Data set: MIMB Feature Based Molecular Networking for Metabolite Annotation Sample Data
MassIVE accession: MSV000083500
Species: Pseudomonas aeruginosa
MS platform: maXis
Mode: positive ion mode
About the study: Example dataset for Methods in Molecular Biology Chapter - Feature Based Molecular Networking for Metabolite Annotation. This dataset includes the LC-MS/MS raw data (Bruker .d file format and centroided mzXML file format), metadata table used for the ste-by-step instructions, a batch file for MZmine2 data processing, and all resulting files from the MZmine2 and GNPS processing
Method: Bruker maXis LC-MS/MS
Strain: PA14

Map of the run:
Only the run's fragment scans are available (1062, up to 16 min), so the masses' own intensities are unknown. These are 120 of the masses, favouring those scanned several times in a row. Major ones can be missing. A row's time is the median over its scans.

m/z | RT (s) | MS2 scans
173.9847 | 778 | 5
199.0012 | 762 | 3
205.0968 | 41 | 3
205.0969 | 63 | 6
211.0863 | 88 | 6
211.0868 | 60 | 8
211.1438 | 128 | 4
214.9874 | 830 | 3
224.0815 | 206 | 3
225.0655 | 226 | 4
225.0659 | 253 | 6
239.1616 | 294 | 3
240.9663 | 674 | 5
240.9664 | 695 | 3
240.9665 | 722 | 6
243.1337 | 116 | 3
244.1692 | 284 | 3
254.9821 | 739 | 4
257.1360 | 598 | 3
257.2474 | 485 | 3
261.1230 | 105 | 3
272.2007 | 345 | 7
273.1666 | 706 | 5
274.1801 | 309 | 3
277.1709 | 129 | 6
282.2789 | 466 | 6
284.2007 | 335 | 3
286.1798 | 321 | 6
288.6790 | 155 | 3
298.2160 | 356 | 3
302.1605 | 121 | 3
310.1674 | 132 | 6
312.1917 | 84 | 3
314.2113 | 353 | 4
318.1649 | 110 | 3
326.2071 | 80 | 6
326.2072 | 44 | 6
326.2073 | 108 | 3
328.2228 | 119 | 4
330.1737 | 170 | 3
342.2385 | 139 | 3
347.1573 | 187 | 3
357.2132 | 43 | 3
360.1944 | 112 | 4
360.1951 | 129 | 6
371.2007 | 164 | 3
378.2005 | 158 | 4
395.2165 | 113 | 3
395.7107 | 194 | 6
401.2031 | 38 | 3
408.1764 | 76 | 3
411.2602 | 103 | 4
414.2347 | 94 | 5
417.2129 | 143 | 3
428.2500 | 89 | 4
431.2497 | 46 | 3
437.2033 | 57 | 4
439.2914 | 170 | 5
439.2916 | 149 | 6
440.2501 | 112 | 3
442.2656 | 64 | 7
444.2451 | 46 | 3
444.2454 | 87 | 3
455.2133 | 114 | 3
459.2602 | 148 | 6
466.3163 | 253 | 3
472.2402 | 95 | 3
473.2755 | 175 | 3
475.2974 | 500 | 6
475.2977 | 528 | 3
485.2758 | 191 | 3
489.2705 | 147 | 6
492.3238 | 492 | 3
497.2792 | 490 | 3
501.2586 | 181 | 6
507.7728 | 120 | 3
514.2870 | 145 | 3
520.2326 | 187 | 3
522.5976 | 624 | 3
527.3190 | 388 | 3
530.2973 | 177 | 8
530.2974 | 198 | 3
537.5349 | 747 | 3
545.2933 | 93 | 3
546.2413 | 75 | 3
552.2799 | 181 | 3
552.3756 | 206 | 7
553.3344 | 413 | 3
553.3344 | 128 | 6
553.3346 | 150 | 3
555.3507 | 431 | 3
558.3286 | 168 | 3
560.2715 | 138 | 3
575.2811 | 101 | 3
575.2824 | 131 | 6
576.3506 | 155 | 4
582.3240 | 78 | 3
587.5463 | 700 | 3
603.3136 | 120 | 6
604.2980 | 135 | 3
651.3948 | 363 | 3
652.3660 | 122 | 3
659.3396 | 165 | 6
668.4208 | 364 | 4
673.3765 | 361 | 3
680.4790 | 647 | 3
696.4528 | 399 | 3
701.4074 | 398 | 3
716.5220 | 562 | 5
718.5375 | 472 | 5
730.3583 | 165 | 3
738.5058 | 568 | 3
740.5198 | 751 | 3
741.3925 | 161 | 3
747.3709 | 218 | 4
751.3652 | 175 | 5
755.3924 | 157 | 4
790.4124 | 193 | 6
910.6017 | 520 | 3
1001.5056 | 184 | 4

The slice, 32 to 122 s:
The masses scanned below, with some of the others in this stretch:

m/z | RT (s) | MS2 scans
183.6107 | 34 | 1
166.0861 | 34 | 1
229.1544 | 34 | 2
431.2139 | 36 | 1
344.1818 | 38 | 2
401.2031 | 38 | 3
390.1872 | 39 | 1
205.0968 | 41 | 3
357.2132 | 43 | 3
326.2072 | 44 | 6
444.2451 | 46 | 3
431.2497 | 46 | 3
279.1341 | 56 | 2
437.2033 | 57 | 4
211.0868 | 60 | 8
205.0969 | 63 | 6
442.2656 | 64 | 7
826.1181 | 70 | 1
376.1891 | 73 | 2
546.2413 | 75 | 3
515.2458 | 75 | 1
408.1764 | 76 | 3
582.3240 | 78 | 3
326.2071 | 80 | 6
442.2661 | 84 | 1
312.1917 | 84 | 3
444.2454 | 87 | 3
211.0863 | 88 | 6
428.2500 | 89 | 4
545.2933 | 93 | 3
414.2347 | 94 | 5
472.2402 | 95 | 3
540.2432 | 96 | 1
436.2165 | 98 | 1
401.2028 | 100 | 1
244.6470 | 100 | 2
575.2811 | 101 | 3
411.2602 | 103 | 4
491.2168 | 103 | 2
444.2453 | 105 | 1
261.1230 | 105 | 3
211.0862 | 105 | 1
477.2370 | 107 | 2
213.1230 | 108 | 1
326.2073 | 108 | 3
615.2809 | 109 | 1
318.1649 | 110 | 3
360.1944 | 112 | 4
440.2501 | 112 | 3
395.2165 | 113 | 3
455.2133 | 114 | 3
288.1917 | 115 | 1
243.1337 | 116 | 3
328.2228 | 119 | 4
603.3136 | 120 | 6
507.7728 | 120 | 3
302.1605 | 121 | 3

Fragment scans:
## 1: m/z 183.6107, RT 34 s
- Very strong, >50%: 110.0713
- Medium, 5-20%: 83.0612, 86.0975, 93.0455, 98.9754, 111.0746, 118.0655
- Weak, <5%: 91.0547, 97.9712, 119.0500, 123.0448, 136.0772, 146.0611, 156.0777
Unassigned.

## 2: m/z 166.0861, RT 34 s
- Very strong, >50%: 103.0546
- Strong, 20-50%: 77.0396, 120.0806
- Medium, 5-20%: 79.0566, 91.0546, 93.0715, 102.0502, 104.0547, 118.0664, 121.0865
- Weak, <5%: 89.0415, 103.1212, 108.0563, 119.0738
Best ion formula, uncertain: C9H12NO2+. This spectrum alone may not be enough to confirm it.
Annotated peaks:
m/z 77.0396 C6H5+ (C3H7NO2 lost)
m/z 91.0546 C7H7+ (C2H5NO2 lost)
m/z 103.0546 C8H7+ (CH5NO2 lost)
m/z 120.0806 C8H10N+ (CH2O2 lost)
Ranked candidates for C9H11NO2 [M+H]+:
31% Phenylalanine, NC(Cc1ccccc1)C(=O)O
69% none of these

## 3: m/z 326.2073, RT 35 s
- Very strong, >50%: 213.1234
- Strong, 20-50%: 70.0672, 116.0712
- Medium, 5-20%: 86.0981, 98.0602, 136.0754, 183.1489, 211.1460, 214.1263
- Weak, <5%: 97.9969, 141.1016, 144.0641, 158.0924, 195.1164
[M+H]+ of C16H27N3O4; a weak lead is Ile-Pro-Pro, CCC(C)C(N)C(=O)N1CCCC1C(=O)N1CCCC1C(=O)O or something close to it. Likely class: Polypeptides.
Annotated peaks:
m/z 98.0602 C5H8NO+
m/z 116.0712 C5H10NO2+
m/z 136.0754 C8H10NO+ (C8H18N2O3 lost)
m/z 141.1016 C7H13N2O+ (C9H15NO3 lost)
m/z 183.1489 C10H19N2O+ (C6H9NO3 lost)
m/z 195.1164 C15H15+
m/z 213.1234 C10H17N2O3+ (C6H11NO lost)
Ranked candidates for C16H27N3O4 [M+H]+:
34% Ile-Pro-Pro, CCC(C)C(N)C(=O)N1CCCC1C(=O)N1CCCC1C(=O)O
30% Leu-Pro-Pro, CC(C)CC(N)C(=O)N1CCCC1C(=O)N1CCCC1C(=O)O
36% none of these

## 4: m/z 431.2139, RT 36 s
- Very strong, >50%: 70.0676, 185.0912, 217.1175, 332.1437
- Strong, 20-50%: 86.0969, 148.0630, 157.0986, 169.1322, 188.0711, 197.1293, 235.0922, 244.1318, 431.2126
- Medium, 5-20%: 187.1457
Best ion formula, uncertain: C18H31N4O8+. This scan alone may not settle the call.

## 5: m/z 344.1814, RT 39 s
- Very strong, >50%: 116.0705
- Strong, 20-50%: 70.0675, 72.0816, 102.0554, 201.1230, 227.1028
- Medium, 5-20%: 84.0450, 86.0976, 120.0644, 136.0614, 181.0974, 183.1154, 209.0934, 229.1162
[M+H]+ of C15H25N3O6; a weak lead is Glu-Val-Pro, CC(C)C(NC(=O)C(N)CCC(=O)O)C(=O)N1CCCC1C(=O)O or something close to it. Likely class: Carboxylic acids and derivatives.
Annotated peaks:
m/z 72.0816 C4H10N+
m/z 84.0450 C4H6NO+
m/z 102.0554 C4H8NO2+
m/z 116.0705 C5H10NO2+
m/z 136.0614 C4H10NO4+
m/z 181.0974 C9H13N2O2+ (C6H13NO4 lost)
m/z 201.1230 C9H17N2O3+ (C6H9NO3 lost)
m/z 227.1028 C10H15N2O4+ (C5H11NO2 lost)

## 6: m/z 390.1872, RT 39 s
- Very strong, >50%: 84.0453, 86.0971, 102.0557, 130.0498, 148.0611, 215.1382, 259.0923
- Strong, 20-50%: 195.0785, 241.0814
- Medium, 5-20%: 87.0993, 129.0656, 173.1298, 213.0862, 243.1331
[M+H]+ of C16H27N3O8; a weak lead is Glu-Leu-Glu, CC(C)CC(NC(=O)C(N)CCC(=O)O)C(=O)NC(CCC(=O)O)C(=O)O or something close to it. Likely class: Polypeptides.
Annotated peaks:
m/z 84.0453 C4H6NO+
m/z 86.0971 C5H12N+
m/z 102.0557 C4H8NO2+
m/z 129.0656 C5H9N2O2+
m/z 130.0498 C5H8NO3+
m/z 148.0611 C5H10NO4+
m/z 195.0785 C12H9N3+•
m/z 213.0862 C9H13N2O4+ (C7H15NO4 lost)
m/z 215.1382 C10H19N2O3+ (C6H9NO5 lost)
m/z 241.0814 C10H13N2O5+ (C6H15NO3 lost)
m/z 243.1331 C11H19N2O4+ (C5H9NO4 lost)
m/z 259.0923 C10H15N2O6+ (C6H13NO2 lost)

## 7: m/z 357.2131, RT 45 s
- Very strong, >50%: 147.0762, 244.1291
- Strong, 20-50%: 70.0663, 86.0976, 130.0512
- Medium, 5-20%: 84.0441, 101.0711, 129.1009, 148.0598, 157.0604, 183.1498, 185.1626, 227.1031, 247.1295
[M+H]+ of C16H28N4O5; a weak lead is Ile-Pro-Gln, CCC(C)C(N)C(=O)N1CCCC1C(=O)NC(CCC(N)=O)C(=O)O or something close to it.
Annotated peaks:
m/z 84.0441 C4H6NO+
m/z 101.0711 C4H9N2O+
m/z 147.0762 C5H11N2O3+
m/z 148.0598 C5H10NO4+
m/z 157.0604 C6H9N2O3+
m/z 183.1498 C10H19N2O+ (C6H10N2O4 lost)
m/z 227.1031 C10H15N2O4+ (C6H14N2O lost)
m/z 244.1291 C10H18N3O4+ (C6H11NO lost)
m/z 247.1295 C10H19N2O5+ (C6H10N2 lost)
Ranked candidates for C16H28N4O5 [M+H]+:
38% Ile-Pro-Gln, CCC(C)C(N)C(=O)N1CCCC1C(=O)NC(CCC(N)=O)C(=O)O
20% Leu-Pro-Gln, CC(C)CC(N)C(=O)N1CCCC1C(=O)NC(CCC(N)=O)C(=O)O
42% none of these

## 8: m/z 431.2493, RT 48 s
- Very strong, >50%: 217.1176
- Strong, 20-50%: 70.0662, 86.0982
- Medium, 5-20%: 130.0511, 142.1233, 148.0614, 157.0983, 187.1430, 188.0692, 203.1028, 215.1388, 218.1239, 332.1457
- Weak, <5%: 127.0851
C19H35N4O7+; most likely C19H34N4O7 as [M+H]+. No structure assigned. Likely class: Polypeptides. This scan alone may not settle the call.
Annotated peaks:
m/z 142.1233 C8H16NO+
m/z 148.0614 C5H10NO4+
m/z 203.1028 C8H15N2O4+
m/z 215.1388 C10H19N2O3+
m/z 217.1176 C9H17N2O4+
m/z 332.1457 C13H22N3O7+ (C6H13N lost)

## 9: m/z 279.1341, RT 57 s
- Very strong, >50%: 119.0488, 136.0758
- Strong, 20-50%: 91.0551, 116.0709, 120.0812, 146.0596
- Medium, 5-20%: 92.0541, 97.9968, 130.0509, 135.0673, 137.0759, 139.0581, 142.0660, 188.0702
C14H19N2O4+; most likely C14H18N2O4 as [M+H]+. No structure assigned. Likely class: Carboxylic acids and derivatives.
Annotated peaks:
m/z 91.0551 C7H7+ (C7H12N2O4 lost)
m/z 116.0709 C5H10NO2+ (C9H9NO2 lost)
m/z 119.0488 C8H7O+ (C6H12N2O3 lost)
m/z 120.0812 C8H10N+ (C6H9NO4 lost)
m/z 130.0509 C5H8NO3+ (C9H11NO lost)
m/z 135.0673 C8H9NO+•
m/z 136.0758 C8H10NO+ (C6H9NO3 lost)
m/z 142.0660 C10H8N+ (C4H11NO4 lost)
m/z 146.0596 C9H8NO+ (C5H11NO3 lost)
m/z 188.0702 C11H10NO2+ (C3H9NO2 lost)
Ranked candidates for C14H18N2O4 [M+H]+:
14% tyrosyl-proline, NC(Cc1ccc(O)cc1)C(=O)N1CCCC1C(=O)O
86% none of these

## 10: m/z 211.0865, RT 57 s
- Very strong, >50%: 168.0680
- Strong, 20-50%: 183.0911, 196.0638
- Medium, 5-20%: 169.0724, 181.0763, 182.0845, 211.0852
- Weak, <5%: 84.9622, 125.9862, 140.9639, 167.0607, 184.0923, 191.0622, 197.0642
[M+H]+ of C13H10N2O, probably Pyocyanin, C[n+]1c2ccccc2nc2c([O-])cccc21. Likely class: Diazanaphthalenes.
Annotated peaks:
m/z 167.0607 C11H7N2+ (C2H4O lost)
m/z 168.0680 C11H8N2+•
m/z 181.0763 C12H9N2+ (CH2O lost)
m/z 183.0911 C12H11N2+ (CO lost)
m/z 196.0638 C12H8N2O+•
m/z 211.0852 precursor
Ranked candidates for C13H10N2O [M+H]+:
85% Pyocyanin, C[n+]1c2ccccc2nc2c([O-])cccc21
15% none of these

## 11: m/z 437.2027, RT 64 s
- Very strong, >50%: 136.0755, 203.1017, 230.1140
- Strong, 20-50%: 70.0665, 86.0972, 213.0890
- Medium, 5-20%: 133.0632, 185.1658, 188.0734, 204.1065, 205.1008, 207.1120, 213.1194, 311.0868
C20H29N4O7+; most likely C20H28N4O7 as [M+H]+. No structure assigned.
Annotated peaks:
m/z 86.0972 C5H12N+
m/z 133.0632 C7H7N3+•
m/z 136.0755 C8H10NO+
m/z 185.1658 C10H21N2O+
m/z 205.1008 C16H13+
m/z 207.1120 C11H15N2O2+
m/z 213.0890 C12H11N3O+•
m/z 213.1194 C5H17N4O5+
m/z 230.1140 C9H16N3O4+
m/z 311.0868 C13H15N2O7+ (C7H14N2 lost)
Ranked candidates for C20H28N4O7 [M+H]+:
6% CC(NC(=O)C(N)Cc1ccc(O)cc1)C(=O)N1CCCC1C(=O)NC(CO)C(=O)O (in silico)
4% CC(N)C(=O)NC(Cc1ccc(O)cc1)C(=O)N1CCCC1C(=O)NC(CO)C(=O)O (in silico)
90% none of these

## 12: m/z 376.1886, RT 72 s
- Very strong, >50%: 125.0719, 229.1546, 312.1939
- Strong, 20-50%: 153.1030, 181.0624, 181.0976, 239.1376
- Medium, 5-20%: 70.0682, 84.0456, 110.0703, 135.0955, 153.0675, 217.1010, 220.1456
Best ion formula, uncertain: C16H30N3O5S+.

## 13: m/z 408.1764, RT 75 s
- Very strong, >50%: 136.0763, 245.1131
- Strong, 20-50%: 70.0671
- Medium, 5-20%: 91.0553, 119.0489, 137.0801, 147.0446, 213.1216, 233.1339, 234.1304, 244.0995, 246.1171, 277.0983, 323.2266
[M+H]+ of C19H25N3O7; a weak lead is Tyr-Pro-Glu, NC(Cc1ccc(O)cc1)C(=O)N1CCCC1C(=O)NC(CCC(=O)O)C(=O)O or something close to it.
Annotated peaks:
m/z 119.0489 C8H7O+
m/z 136.0763 C8H10NO+
m/z 147.0446 C9H7O2+
m/z 245.1131 C10H17N2O5+ (C9H9NO2 lost)
m/z 277.0983 C17H13N2O2+

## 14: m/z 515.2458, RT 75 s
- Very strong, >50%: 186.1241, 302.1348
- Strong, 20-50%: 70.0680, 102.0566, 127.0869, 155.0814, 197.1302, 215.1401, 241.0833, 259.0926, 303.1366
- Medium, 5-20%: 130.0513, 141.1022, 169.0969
C21H35N6O9+; most likely C21H34N6O9 as [M+H]+. No structure assigned. This scan alone may not settle the call.
Annotated peaks:
m/z 127.0869 C6H11N2O+
m/z 141.1022 C7H13N2O+
m/z 155.0814 C7H11N2O2+
m/z 169.0969 C8H13N2O2+
m/z 186.1241 C8H16N3O2+
m/z 215.1401 C10H19N2O3+
m/z 241.0833 C11H9N6O+
m/z 259.0926 C10H15N2O6+
m/z 302.1348 C12H20N3O6+
Ranked candidates for C21H34N6O9 [M+H]+:
11% CC(C)C(NC(=O)C(N)CC(N)=O)C(=O)N1CCCC1C(=O)NCC(=O)NC(CCC(=O)O)C(=O)O (in silico)
89% none of these

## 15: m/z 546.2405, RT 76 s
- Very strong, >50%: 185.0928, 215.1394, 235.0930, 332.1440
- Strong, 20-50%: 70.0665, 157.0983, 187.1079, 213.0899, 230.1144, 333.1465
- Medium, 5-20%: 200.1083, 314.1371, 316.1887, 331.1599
C22H36N5O11+; most likely C22H35N5O11 as [M+H]+. No structure assigned. Likely class: Polypeptides. This scan alone may not settle the call.
Annotated peaks:
m/z 185.0928 C8H13N2O3+
m/z 187.1079 C8H15N2O3+
m/z 213.0899 C12H11N3O+•
m/z 215.1394 C10H19N2O3+
m/z 230.1144 C9H16N3O4+
m/z 235.0930 C8H15N2O6+
m/z 314.1371 C15H22O7+•
m/z 331.1599 C12H27O10+
Ranked candidates for C22H35N5O11 [M+H]+:
19% CC(C)C(NC(=O)C(N)CC(=O)O)C(=O)N1CCCC1C(=O)NC(CO)C(=O)NC(CCC(=O)O)C(=O)O (in silico)
81% none of these

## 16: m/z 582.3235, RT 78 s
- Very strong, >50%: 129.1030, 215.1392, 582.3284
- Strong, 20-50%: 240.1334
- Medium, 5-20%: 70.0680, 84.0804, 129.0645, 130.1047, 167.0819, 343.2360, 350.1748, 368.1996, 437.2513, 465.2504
Fragments with one fitting formula: 167.0819 C8H11N2O2+, 84.0804 C5H10N+.

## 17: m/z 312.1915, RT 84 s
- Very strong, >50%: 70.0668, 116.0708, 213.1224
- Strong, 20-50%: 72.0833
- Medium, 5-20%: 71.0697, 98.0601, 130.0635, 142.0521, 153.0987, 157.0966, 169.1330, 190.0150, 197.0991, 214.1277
The ion is C15H26N3O4+.

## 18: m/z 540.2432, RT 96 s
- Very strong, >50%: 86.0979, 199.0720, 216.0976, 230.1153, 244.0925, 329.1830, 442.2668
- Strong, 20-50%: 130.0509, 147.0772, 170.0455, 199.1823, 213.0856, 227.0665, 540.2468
C20H39N5O10P+; most likely C20H38N5O10P as [M+H]+. No structure assigned.
Annotated peaks:
m/z 130.0509 C5H8NO3+
m/z 147.0772 C5H11N2O3+
m/z 199.0720 C8H11N2O4+
m/z 213.0856 C7H11N5O3+•
m/z 216.0976 C8H14N3O4+
m/z 227.0665 C9H11N2O5+
m/z 230.1153 C7H21NO5P+
m/z 244.0925 C9H14N3O5+
m/z 442.2668 C20H36N5O6+ (H3PO4 lost)
m/z 540.2468 precursor

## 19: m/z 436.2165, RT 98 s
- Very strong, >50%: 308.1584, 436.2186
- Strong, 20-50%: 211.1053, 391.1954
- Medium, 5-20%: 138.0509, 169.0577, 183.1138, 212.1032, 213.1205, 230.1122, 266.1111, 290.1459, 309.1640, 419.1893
Best ion formula, uncertain: C18H31N5NaO6+.
Annotated peaks:
m/z 211.1053 C8H16N2NaO3+
m/z 212.1032 C9H14N3O3+
m/z 213.1205 C8H18N2NaO3+
m/z 266.1111 C10H17N3NaO4+ (C8H14N2O2 lost)
m/z 290.1459 C10H20N5O5+ (C8H11NaO lost)
m/z 308.1584 C13H23N3NaO4+ (C5H8N2O2 lost)
m/z 391.1954 C17H28N4NaO5+ (CH3NO lost)
m/z 419.1893 C18H28N4NaO6+ (NH3 lost)
m/z 436.2186 precursor

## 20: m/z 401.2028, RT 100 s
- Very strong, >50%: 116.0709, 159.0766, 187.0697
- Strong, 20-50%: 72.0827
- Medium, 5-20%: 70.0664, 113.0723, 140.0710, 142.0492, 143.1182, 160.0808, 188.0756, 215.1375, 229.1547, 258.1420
Fragments with one fitting formula: 159.0766 C6H11N2O3+, 143.1182 C7H15N2O+, 140.0710 C7H10NO2+, 116.0709 C5H10NO2+.

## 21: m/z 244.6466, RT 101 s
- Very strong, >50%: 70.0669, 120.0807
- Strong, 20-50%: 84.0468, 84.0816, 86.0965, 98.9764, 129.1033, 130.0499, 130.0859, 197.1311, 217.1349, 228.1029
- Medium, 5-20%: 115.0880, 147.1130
Unassigned.

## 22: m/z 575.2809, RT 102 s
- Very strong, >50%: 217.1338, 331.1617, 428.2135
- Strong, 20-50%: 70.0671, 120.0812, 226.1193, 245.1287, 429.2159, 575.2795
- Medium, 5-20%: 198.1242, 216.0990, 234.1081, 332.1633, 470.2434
[M+H]+ of C27H38N6O8; probably NC(=O)CCC(NC(=O)C1CCCN1C(=O)C1CCCN1C(=O)C(N)Cc1ccccc1)C(=O)NC(CO)C(=O)O or a near isomer. Likely class: Polypeptides.
Annotated peaks:
m/z 120.0812 C8H10N+
m/z 198.1242 C9H16N3O2+
m/z 217.1338 C13H17N2O+
m/z 226.1193 C10H16N3O3+
m/z 234.1081 C8H16N3O5+
m/z 245.1287 C14H17N2O2+
m/z 331.1617 C13H23N4O6+
m/z 428.2135 C18H30N5O7+ (C9H9NO lost)
m/z 575.2795 precursor

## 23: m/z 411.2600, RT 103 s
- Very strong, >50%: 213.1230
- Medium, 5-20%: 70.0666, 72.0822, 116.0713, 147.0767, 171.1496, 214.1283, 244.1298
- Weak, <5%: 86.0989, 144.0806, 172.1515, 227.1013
[M+H]+ of C20H34N4O5; probably CC(C)C(N)C(=O)NC(C(=O)N1CCCC1C(=O)N1CCCC1C(=O)O)C(C)C or a near isomer. Likely class: Polypeptides.
Annotated peaks:
m/z 116.0713 C5H10NO2+
m/z 147.0767 C5H11N2O3+
m/z 171.1496 C9H19N2O+
m/z 213.1230 C10H17N2O3+ (C10H18N2O2 lost)
m/z 244.1298 C10H18N3O4+ (C10H17NO lost)

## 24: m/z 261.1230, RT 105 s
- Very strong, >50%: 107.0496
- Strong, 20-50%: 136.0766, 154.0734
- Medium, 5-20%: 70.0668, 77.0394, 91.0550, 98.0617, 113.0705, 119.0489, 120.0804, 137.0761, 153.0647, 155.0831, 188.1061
[M+H]+ of C14H16N2O3; probably cyclo(tyrosyl-prolyl), O=C1NC(Cc2ccc(O)cc2)C(=O)N2CCCC12 or a near isomer. Likely class: Carboxylic acids and derivatives.
Annotated peaks:
m/z 77.0394 C6H5+ (C8H12N2O3 lost)
m/z 91.0550 C7H7+ (C7H10N2O3 lost)
m/z 107.0496 C7H7O+ (C7H10N2O2 lost)
m/z 113.0705 C5H9N2O+ (C9H8O2 lost)
m/z 119.0489 C8H7O+ (C6H10N2O2 lost)
m/z 120.0804 C8H10N+ (C6H7NO3 lost)
m/z 136.0766 C8H10NO+ (C6H7NO2 lost)
m/z 154.0734 C7H10N2O2+•
m/z 188.1061 C12H14NO+ (C2H3NO2 lost)

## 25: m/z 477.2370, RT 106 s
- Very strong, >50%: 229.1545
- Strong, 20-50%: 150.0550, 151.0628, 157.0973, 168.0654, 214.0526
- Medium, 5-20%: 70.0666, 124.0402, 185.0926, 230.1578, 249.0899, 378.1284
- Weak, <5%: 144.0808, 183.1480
C20H37N4O7S+; most likely C20H36N4O7S as [M+H]+. No structure assigned. Likely class: Polypeptides.
Annotated peaks:
m/z 124.0402 C6H6NO2+
m/z 144.0808 C10H10N+
m/z 150.0550 C8H8NO2+
m/z 151.0628 C8H9NO2+•
m/z 157.0973 C7H13N2O2+
m/z 168.0654 C8H10NO3+
m/z 185.0926 C8H13N2O3+
m/z 229.1545 C11H21N2O3+
Ranked candidates for C20H36N4O7S [M+H]+:
8% CCC(C)C(NC(=O)C1CCCN1C(=O)C(CCS(C)=O)NC(=O)C(N)C(C)O)C(=O)O (in silico)
3% CC(C)CC(NC(=O)C1CCCN1C(=O)C(CCS(C)=O)NC(=O)C(N)C(C)O)C(=O)O (in silico)
89% none of these

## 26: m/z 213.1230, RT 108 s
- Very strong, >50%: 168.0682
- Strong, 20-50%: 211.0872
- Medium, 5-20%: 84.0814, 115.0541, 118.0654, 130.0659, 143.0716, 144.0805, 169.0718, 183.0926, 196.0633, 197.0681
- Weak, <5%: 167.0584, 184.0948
Best ion formula, uncertain: C10H17N2O3+. May be an in-source fragment. Some main peaks are unassigned, so the spectrum may be mixed.

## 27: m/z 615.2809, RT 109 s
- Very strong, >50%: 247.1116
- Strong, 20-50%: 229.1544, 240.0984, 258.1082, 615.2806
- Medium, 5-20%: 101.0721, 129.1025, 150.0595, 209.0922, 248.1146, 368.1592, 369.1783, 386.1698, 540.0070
C26H43N6O9S+; most likely C26H42N6O9S as [M+H]+. No structure assigned.
Annotated peaks:
m/z 129.1025 C6H13N2O+
m/z 209.0922 C10H13N2O3+
m/z 229.1544 C11H21N2O3+
m/z 240.0984 C10H14N3O4+
m/z 258.1082 C10H16N3O5+
m/z 368.1592 C12H26N5O6S+
m/z 615.2806 precursor
Ranked candidates for C26H42N6O9S [M+H]+:
17% CSCCC(NC(=O)C1CCCN1C(=O)C(CCC(=O)O)NC(=O)C(CCCCN)NC(=O)C1CCC(=O)N1)C(=O)O (in silico)
83% none of these

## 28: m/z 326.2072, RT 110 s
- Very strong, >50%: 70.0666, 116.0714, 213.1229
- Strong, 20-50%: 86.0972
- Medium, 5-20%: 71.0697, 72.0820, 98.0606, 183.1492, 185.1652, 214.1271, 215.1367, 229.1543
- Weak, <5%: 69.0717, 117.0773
[M+H]+ of C16H27N3O4; a weak lead is Ile-Pro-Pro, CCC(C)C(N)C(=O)N1CCCC1C(=O)N1CCCC1C(=O)O or something close to it. Likely class: Polypeptides.
Annotated peaks:
m/z 86.0972 C5H12N+
m/z 98.0606 C5H8NO+
m/z 116.0714 C5H10NO2+
m/z 183.1492 C10H19N2O+ (C6H9NO3 lost)
m/z 185.1652 C10H21N2O+ (C6H7NO3 lost)
m/z 213.1229 C10H17N2O3+ (C6H11NO lost)
m/z 229.1543 C11H21N2O3+ (C5H7NO lost)
Ranked candidates for C16H27N3O4 [M+H]+:
34% Ile-Pro-Pro, CCC(C)C(N)C(=O)N1CCCC1C(=O)N1CCCC1C(=O)O
30% Leu-Pro-Pro, CC(C)CC(N)C(=O)N1CCCC1C(=O)N1CCCC1C(=O)O
36% none of these

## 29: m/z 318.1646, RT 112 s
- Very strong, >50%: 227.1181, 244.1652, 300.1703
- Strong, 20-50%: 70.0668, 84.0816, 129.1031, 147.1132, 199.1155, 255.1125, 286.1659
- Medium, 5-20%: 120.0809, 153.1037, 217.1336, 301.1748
Best ion formula, uncertain: C13H24N3O6+. This spectrum alone may not be enough to confirm it.

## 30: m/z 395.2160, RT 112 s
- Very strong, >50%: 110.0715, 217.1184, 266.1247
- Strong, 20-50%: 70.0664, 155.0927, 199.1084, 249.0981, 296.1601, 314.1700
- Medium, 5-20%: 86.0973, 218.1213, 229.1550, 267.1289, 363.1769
Fragments with one fitting formula: 155.0927 C6H11N4O+, 110.0715 C5H8N3+. Possible markers: 110.0715 (histidine immonium). Tentative formulas, best first: C19H28N6NaO2+, score 0.33.

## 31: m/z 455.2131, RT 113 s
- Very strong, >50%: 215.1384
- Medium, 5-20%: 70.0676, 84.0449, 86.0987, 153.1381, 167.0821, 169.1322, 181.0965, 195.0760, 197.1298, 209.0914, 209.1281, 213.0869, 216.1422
C20H31N4O8+; most likely C20H30N4O8 as [M+H]+. No structure assigned.
Annotated peaks:
m/z 84.0449 C4H6NO+
m/z 153.1381 C9H17N2+
m/z 167.0821 C8H11N2O2+
m/z 181.0965 C9H13N2O2+
m/z 195.0760 C9H11N2O3+
m/z 209.0914 C10H13N2O3+
m/z 209.1281 C11H17N2O2+
m/z 213.0869 C9H13N2O4+
m/z 215.1384 C10H19N2O3+
Ranked candidates for C20H30N4O8 [M+H]+:
16% CC(C)C(NC(=O)C1CCCN1C(=O)C(CCC(=O)O)NC(=O)C1CCC(=O)N1)C(=O)O (in silico)
84% none of these

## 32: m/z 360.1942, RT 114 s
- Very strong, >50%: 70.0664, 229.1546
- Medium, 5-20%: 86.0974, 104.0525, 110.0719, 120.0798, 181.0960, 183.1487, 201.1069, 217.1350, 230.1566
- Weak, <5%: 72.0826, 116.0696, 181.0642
C16H30N3O4S+; most likely C16H29N3O4S as [M+H]+. No structure assigned. This scan alone may not settle the call.
Annotated peaks:
m/z 86.0974 C5H12N+
m/z 104.0525 C4H10NS+
m/z 110.0719 C5H8N3+
m/z 120.0798 C8H10N+
m/z 183.1487 C10H19N2O+ (C6H11NO3S lost)
m/z 229.1546 C11H21N2O3+ (C5H9NOS lost)
Ranked candidates for C16H29N3O4S [M+H]+:
27% Met-Pro-Ile, CCC(C)C(NC(=O)C1CCCN1C(=O)C(N)CCSC)C(=O)O
7% Met-Pro-Leu, CSCCC(N)C(=O)N1CCCC1C(=O)NC(CC(C)C)C(=O)O
4% Met-Ile-Pro, CCC(C)C(NC(=O)C(N)CCSC)C(=O)N1CCCC1C(=O)O
3% Met-Leu-Pro, CSCCC(N)C(=O)NC(CC(C)C)C(=O)N1CCCC1C(=O)O
59% none of these

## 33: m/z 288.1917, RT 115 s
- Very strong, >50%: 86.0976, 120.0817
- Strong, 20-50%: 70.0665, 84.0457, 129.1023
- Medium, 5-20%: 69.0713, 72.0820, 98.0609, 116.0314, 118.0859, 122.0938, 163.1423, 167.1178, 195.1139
Fragments with one fitting formula: 167.1178 C9H15N2O+, 129.1023 C6H13N2O+, 118.0859 C5H12NO2+.

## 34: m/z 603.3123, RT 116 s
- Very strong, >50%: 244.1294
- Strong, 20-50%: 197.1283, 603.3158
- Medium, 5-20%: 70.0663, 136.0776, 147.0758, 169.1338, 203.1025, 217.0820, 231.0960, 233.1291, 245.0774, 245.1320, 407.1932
[M+H]+ of C29H42N6O8; probably CC(C)C(N)C(=O)N1CCCC1C(=O)NC(Cc1ccc(O)cc1)C(=O)N1CCCC1C(=O)NC(CCC(N)=O)C(=O)O or a near isomer.
Annotated peaks:
m/z 147.0758 C5H11N2O3+
m/z 169.1338 C9H17N2O+
m/z 197.1283 C10H17N2O2+
m/z 203.1025 C8H15N2O4+
m/z 217.0820 C8H13N2O5+
m/z 231.0960 C7H13N5O4+•
m/z 233.1291 C13H17N2O2+
m/z 244.1294 C10H18N3O4+
m/z 407.1932 C19H27N4O6+ (C10H16N2O2 lost)
m/z 603.3158 precursor

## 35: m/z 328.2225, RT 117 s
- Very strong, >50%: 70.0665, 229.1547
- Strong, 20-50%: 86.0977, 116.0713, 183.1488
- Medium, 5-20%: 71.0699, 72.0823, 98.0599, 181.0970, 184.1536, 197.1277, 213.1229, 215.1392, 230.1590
The ion is C16H30N3O4+.
Annotated peaks:
m/z 98.0599 C5H8NO+
m/z 116.0713 C5H10NO2+
m/z 181.0970 C9H13N2O2+ (C7H17NO2 lost)
m/z 183.1488 C10H19N2O+ (C6H11NO3 lost)
m/z 197.1277 C10H17N2O2+ (C6H13NO2 lost)
m/z 213.1229 C10H17N2O3+ (C6H13NO lost)
m/z 215.1392 C10H19N2O3+ (C6H11NO lost)
m/z 229.1547 C11H21N2O3+ (C5H9NO lost)

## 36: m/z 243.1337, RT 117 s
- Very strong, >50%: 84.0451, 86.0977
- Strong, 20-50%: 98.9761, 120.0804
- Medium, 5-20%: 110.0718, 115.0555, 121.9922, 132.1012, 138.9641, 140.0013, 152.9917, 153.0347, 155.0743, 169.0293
C11H19N2O4+; most likely C11H18N2O4 as [M+H]+. No structure assigned. Likely class: Carboxylic acids and derivatives.
Annotated peaks:
m/z 84.0451 C4H6NO+ (C7H13NO3 lost)
m/z 120.0804 C8H10N+ (C3H9NO4 lost)
m/z 132.1012 C6H14NO2+ (C5H5NO2 lost)

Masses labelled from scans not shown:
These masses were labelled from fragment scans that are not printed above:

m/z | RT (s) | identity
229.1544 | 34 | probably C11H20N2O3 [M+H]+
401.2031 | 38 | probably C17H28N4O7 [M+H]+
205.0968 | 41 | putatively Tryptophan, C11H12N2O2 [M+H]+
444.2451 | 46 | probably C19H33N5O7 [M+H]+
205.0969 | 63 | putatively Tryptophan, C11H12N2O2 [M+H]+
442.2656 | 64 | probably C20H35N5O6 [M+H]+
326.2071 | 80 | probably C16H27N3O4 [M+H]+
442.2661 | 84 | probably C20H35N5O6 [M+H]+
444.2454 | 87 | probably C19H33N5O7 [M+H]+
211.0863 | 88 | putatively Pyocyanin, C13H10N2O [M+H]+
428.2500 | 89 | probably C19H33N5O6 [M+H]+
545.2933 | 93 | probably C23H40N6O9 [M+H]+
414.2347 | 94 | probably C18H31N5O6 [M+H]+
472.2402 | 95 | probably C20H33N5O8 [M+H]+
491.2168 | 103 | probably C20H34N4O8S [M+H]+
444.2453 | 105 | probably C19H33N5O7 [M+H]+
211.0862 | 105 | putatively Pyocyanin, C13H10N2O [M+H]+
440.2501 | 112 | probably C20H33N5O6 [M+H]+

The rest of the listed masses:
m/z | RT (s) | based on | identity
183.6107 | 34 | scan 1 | no label
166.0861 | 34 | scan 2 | tentatively C9H12NO2+
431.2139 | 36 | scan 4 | tentatively C18H31N4O8+
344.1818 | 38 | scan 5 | tentatively Glu-Val-Pro or an isomer, C15H25N3O6 [M+H]+
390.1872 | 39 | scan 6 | tentatively Glu-Leu-Glu or an isomer, C16H27N3O8 [M+H]+
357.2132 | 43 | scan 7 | tentatively Ile-Pro-Gln or an isomer, C16H28N4O5 [M+H]+
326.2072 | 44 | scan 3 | tentatively Ile-Pro-Pro or an isomer, C16H27N3O4 [M+H]+
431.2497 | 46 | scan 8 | probably C19H34N4O7 [M+H]+
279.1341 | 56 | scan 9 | probably C14H18N2O4 [M+H]+
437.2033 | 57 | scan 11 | probably C20H28N4O7 [M+H]+
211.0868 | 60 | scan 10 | likely Pyocyanin, C13H10N2O [M+H]+
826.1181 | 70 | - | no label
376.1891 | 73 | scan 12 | tentatively C16H30N3O5S+
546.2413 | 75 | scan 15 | probably C22H35N5O11 [M+H]+
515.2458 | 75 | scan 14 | probably C21H34N6O9 [M+H]+
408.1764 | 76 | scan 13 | tentatively Tyr-Pro-Glu or an isomer, C19H25N3O7 [M+H]+
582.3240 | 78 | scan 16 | no label
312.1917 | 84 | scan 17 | probably C15H26N3O4+
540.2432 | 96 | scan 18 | probably C20H38N5O10P [M+H]+
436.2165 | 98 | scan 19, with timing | probably [M+Na]+ of the molecule that gives 414.2347 (C18H31N5O6)
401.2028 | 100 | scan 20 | no label
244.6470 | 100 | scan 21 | no label
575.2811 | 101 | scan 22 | likely NC(=O)CCC(NC(=O)C1CCCN1C(=O)C1CCCN1C(=O)C(N)Cc1ccccc1)C(=O)NC(CO)C(=O)O or an isomer, C27H38N6O8 [M+H]+
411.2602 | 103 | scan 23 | likely CC(C)C(N)C(=O)NC(C(=O)N1CCCC1C(=O)N1CCCC1C(=O)O)C(C)C or an isomer, C20H34N4O5 [M+H]+
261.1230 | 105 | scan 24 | likely cyclo(tyrosyl-prolyl) or an isomer, C14H16N2O3 [M+H]+
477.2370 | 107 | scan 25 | probably C20H36N4O7S [M+H]+
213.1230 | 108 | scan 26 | tentatively C10H17N2O3+ (the spectrum may be mixed)
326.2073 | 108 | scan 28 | tentatively Ile-Pro-Pro or an isomer, C16H27N3O4 [M+H]+
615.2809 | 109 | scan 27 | probably C26H42N6O9S [M+H]+
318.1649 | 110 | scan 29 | tentatively C13H24N3O6+
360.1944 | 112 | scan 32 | probably C16H29N3O4S [M+H]+
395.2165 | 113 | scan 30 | no label
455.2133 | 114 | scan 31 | probably C20H30N4O8 [M+H]+
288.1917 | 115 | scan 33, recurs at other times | no label (perhaps background, or a peak's tail)
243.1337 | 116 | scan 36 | probably C11H18N2O4 [M+H]+
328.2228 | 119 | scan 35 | C16H30N3O4+
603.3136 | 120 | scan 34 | likely CC(C)C(N)C(=O)N1CCCC1C(=O)NC(Cc1ccc(O)cc1)C(=O)N1CCCC1C(=O)NC(CCC(N)=O)C(=O)O or an isomer, C29H42N6O8 [M+H]+
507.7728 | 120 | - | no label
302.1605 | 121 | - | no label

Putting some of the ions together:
- At 94 s, 2 masses probably come from one molecule, C18H31N5O6: 414.2347 [M+H]+ and 436.2165 [M+Na]+.